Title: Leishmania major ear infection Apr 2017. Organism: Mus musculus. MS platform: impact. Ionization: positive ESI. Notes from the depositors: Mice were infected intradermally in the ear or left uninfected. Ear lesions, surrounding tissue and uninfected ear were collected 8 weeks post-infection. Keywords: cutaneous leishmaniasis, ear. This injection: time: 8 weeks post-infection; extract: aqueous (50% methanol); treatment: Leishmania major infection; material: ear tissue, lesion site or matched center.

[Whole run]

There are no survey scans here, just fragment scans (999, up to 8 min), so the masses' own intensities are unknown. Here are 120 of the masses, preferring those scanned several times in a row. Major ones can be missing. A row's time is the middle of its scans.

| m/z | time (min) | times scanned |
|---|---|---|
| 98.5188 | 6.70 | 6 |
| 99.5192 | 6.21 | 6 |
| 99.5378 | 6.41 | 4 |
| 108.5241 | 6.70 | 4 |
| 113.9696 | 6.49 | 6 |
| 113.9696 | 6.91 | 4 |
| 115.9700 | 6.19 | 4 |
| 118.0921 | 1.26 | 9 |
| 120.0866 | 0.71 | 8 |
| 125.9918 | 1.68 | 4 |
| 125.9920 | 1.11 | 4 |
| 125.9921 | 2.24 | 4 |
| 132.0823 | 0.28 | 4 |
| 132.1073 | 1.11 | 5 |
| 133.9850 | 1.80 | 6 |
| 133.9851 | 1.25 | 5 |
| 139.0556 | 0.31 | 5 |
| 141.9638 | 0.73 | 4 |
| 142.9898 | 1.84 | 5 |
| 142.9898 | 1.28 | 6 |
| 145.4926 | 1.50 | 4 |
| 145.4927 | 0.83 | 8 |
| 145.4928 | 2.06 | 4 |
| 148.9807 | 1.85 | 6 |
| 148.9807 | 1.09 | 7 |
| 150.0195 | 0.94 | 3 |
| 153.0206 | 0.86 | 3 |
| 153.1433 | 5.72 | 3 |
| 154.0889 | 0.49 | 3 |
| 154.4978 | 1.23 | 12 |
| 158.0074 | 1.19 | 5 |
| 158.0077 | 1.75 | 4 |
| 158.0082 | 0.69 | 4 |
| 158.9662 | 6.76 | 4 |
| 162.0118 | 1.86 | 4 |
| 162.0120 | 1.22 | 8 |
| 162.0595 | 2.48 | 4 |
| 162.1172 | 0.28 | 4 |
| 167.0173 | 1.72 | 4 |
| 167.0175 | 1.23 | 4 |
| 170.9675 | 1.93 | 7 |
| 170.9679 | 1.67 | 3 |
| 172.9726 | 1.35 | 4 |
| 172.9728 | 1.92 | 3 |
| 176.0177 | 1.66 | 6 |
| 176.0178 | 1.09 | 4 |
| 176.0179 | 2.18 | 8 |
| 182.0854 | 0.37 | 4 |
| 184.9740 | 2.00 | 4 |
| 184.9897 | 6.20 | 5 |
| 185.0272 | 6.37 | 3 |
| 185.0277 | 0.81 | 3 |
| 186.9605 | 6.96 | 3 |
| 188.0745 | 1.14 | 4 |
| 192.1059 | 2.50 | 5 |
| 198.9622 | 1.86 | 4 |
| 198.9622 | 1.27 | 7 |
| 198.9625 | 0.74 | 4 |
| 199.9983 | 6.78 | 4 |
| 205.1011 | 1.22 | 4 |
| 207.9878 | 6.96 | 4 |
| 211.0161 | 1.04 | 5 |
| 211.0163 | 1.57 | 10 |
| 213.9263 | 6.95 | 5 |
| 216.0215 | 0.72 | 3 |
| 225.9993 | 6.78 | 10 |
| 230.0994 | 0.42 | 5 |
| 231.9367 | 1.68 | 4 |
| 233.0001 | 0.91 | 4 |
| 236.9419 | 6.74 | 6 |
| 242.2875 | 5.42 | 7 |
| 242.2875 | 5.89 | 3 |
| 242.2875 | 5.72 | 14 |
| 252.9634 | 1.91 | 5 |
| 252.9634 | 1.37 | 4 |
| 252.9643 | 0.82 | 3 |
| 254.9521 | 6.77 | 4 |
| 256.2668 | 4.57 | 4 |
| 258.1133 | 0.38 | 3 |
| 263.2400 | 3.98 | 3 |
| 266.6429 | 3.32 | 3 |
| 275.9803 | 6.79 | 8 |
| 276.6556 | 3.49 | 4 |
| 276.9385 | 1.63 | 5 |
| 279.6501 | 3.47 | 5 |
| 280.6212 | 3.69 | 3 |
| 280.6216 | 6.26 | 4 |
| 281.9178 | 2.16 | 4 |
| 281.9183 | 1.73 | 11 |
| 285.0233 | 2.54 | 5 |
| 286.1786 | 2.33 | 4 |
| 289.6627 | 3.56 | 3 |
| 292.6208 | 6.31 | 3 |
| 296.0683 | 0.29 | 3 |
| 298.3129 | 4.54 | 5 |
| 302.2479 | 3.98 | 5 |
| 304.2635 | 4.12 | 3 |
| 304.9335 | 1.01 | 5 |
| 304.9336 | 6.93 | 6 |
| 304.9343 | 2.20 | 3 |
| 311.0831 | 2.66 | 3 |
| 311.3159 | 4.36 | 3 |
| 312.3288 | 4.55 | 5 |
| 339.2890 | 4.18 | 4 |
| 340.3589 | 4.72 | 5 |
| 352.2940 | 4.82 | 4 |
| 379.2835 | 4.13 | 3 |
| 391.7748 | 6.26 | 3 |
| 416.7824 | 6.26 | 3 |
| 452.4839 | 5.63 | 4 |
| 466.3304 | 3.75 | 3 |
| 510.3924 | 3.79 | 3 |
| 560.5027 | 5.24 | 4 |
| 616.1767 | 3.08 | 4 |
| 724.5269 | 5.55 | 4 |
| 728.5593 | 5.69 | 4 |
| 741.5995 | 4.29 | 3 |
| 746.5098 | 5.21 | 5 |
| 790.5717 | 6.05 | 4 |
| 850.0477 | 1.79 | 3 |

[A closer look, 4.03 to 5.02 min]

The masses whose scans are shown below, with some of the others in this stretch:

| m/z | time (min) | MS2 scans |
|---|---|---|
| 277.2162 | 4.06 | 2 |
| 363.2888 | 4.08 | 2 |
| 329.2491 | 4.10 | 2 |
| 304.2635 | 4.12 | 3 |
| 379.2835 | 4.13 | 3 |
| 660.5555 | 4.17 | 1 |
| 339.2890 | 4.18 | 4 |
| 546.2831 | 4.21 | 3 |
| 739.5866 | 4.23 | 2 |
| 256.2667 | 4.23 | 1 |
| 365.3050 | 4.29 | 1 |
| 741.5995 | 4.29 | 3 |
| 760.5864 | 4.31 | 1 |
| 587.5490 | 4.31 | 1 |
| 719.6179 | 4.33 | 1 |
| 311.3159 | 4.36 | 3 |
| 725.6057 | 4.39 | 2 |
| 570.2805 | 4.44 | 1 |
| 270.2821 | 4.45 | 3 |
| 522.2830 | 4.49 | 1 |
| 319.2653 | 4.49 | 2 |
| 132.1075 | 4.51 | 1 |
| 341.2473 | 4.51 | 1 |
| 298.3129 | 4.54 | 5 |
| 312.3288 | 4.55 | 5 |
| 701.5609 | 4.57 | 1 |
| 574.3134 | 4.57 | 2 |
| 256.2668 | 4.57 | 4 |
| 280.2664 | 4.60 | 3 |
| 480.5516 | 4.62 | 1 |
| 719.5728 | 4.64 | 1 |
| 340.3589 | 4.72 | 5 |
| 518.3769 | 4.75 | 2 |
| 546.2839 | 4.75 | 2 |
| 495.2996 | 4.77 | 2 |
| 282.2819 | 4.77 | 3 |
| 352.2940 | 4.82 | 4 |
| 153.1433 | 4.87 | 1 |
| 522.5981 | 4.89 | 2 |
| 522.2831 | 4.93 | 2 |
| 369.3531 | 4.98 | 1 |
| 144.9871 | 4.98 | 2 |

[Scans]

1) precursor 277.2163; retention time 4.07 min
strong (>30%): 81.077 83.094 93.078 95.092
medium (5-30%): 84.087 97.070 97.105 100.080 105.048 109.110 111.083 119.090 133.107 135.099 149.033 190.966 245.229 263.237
Ion formula probably C18H29O2+. Much of the strong signal is not assigned to this ion.

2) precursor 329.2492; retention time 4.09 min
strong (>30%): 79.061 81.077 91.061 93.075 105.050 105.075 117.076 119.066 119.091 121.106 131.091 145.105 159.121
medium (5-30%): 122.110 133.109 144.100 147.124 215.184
Low-mass fragments fit 147.124 C5H15N4O+.

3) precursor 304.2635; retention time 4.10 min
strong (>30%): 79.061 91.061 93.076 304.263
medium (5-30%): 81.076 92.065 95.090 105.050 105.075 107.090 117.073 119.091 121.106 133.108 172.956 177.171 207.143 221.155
Ion formula probably C20H34NO+. A better scan would help confirm this. Much of the strong signal is not assigned to this ion.

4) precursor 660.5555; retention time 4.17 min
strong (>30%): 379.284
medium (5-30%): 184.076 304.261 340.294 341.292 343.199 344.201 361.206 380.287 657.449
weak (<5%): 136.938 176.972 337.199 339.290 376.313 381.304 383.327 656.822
Ion formula probably C41H74NO5+.
Fragment ions:
  381.304 = C23H41O4+
  379.284 = C23H39O4+
  339.290 = C21H39O3+
  184.076 = C12H10NO+

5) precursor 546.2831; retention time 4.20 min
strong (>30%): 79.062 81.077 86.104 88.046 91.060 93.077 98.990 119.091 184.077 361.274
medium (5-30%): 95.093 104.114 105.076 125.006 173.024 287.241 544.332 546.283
Ion formula probably C24H46NNaO9P+. This ion alone may not settle the call.

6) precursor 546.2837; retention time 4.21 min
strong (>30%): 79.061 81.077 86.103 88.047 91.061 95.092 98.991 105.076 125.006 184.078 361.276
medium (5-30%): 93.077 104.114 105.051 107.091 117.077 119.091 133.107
Ion formula probably C24H46NNaO9P+. This ion alone may not settle the call. Much of the strong signal is not assigned to this ion.

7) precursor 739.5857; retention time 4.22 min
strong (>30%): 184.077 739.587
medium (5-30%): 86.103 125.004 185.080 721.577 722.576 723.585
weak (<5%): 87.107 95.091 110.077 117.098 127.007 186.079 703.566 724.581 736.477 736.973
Mass differences fit H2O to 721.577, 2 H2O to 703.566.

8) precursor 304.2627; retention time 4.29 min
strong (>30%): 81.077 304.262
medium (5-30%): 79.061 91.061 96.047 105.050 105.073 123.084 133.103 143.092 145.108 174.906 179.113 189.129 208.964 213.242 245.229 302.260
Low-mass fragments fit 133.103 C10H13+.

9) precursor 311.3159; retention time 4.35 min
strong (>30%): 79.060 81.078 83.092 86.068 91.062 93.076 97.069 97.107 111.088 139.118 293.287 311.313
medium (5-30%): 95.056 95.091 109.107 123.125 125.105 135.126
Not annotated.

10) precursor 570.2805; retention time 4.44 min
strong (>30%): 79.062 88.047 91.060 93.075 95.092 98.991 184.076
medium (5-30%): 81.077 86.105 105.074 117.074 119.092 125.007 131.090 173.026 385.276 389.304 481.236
Ion formula probably C28H45NO9P+.

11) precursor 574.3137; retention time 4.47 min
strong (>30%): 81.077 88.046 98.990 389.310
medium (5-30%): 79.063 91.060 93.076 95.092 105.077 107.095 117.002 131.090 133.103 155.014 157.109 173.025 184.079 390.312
Ion formula probably C28H49NO9P+. Much of the strong signal is not assigned to this ion.

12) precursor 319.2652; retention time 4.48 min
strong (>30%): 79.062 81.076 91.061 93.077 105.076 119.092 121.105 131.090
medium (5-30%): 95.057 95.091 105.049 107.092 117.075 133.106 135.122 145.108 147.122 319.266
No annotation.

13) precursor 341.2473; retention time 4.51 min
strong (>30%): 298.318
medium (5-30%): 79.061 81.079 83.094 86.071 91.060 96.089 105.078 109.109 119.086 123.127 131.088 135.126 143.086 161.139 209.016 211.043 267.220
Low-mass fragments fit 143.086 C11H11+, 119.086 C9H11+, 86.071 C3H8N3+.

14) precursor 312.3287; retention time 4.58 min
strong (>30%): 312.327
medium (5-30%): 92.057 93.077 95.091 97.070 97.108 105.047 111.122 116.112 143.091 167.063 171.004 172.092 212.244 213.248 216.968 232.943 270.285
Mass differences fit C3H6 to 270.285.

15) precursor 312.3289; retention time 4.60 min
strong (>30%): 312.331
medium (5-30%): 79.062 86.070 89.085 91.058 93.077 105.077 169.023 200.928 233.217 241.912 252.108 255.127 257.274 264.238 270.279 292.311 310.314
Ion formula probably C20H42NO+. The call may need more than this one scan.

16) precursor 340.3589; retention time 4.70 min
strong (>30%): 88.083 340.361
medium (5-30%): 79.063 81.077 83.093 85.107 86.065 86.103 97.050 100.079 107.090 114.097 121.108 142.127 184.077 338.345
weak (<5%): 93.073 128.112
Ion formula probably C22H46NO+. The call may need more than this one scan.

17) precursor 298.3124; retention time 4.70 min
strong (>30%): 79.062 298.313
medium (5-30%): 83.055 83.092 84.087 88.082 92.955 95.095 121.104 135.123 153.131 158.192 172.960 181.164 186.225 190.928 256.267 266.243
Mass differences fit C3H6 to 256.267. Low-mass fragments fit 158.192 C10H24N+.

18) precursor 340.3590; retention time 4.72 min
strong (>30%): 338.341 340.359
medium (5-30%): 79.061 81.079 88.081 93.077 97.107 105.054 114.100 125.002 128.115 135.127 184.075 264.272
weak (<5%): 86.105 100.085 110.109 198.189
Unassigned.

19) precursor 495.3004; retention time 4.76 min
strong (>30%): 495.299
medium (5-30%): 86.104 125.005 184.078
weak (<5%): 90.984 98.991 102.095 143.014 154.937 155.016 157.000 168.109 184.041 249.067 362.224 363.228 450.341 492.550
Ion formula C29H45NaO3P+; adduct and structure open. This ion alone may not settle the call.

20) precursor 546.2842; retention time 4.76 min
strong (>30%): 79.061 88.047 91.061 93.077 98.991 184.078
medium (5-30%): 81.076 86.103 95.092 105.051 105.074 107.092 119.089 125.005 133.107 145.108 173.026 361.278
Ion formula probably C24H46NNaO9P+. This ion alone may not settle the call. Much of the strong signal is not assigned to this ion.

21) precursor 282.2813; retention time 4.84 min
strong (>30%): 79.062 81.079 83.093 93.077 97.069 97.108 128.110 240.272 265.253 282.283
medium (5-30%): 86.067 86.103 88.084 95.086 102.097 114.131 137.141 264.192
Mass differences fit C2H2O to 240.272. Low-mass fragments fit 95.086 C7H11+.

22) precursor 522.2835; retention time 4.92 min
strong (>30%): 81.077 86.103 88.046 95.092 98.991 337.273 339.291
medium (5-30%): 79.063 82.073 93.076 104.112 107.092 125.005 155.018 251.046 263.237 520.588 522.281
C24H45NO9P+; most likely C24H44NO9P as [M+H]+. No structure assigned.

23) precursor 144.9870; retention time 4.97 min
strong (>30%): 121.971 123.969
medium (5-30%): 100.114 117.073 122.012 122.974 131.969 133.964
Reads as inorganic or metal-containing ion.

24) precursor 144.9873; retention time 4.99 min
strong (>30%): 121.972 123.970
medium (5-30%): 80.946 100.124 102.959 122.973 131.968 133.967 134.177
Reads as inorganic or metal-containing ion.

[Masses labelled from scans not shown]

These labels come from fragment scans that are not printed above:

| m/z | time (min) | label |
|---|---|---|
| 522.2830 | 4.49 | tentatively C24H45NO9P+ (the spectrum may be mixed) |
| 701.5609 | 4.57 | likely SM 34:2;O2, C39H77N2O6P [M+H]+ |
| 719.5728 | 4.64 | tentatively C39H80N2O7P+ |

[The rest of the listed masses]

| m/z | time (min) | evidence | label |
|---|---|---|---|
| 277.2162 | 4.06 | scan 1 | tentatively C18H29O2+ (the spectrum may be mixed) |
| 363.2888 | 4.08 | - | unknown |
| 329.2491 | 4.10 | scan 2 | unknown |
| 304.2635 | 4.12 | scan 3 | tentatively C20H34NO+ (the spectrum may be mixed) |
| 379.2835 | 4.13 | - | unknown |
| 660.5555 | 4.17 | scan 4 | tentatively C41H74NO5+ |
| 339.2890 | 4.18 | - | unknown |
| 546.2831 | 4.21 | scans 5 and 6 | tentatively C24H46NNaO9P+ |
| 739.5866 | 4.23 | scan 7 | unknown |
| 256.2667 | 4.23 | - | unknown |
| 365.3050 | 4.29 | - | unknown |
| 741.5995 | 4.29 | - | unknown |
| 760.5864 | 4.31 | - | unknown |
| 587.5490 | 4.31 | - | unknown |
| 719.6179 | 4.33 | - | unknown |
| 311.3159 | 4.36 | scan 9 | unknown |
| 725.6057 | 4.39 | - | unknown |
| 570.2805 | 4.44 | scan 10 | tentatively C28H45NO9P+ |
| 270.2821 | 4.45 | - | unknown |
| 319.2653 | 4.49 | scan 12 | unknown |
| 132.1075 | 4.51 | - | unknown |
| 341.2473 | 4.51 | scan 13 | unknown |
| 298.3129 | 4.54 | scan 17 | unknown |
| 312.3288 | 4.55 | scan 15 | tentatively C20H42NO+ |
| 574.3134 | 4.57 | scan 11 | tentatively C28H49NO9P+ (the spectrum may be mixed) |
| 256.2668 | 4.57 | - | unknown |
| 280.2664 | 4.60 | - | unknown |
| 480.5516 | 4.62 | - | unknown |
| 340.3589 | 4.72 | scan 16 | tentatively C22H46NO+ |
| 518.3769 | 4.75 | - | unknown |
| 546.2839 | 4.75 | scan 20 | tentatively C24H46NNaO9P+ (the spectrum may be mixed) |
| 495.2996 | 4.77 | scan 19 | probably C29H45NaO3P+ |
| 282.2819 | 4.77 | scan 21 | unknown |
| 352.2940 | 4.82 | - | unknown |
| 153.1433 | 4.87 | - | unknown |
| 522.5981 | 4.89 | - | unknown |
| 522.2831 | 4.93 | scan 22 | probably C24H44NO9P [M+H]+ |
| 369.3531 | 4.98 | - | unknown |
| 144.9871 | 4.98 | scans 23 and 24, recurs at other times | probably an inorganic or metal-containing ion (perhaps background, or a peak's tail) |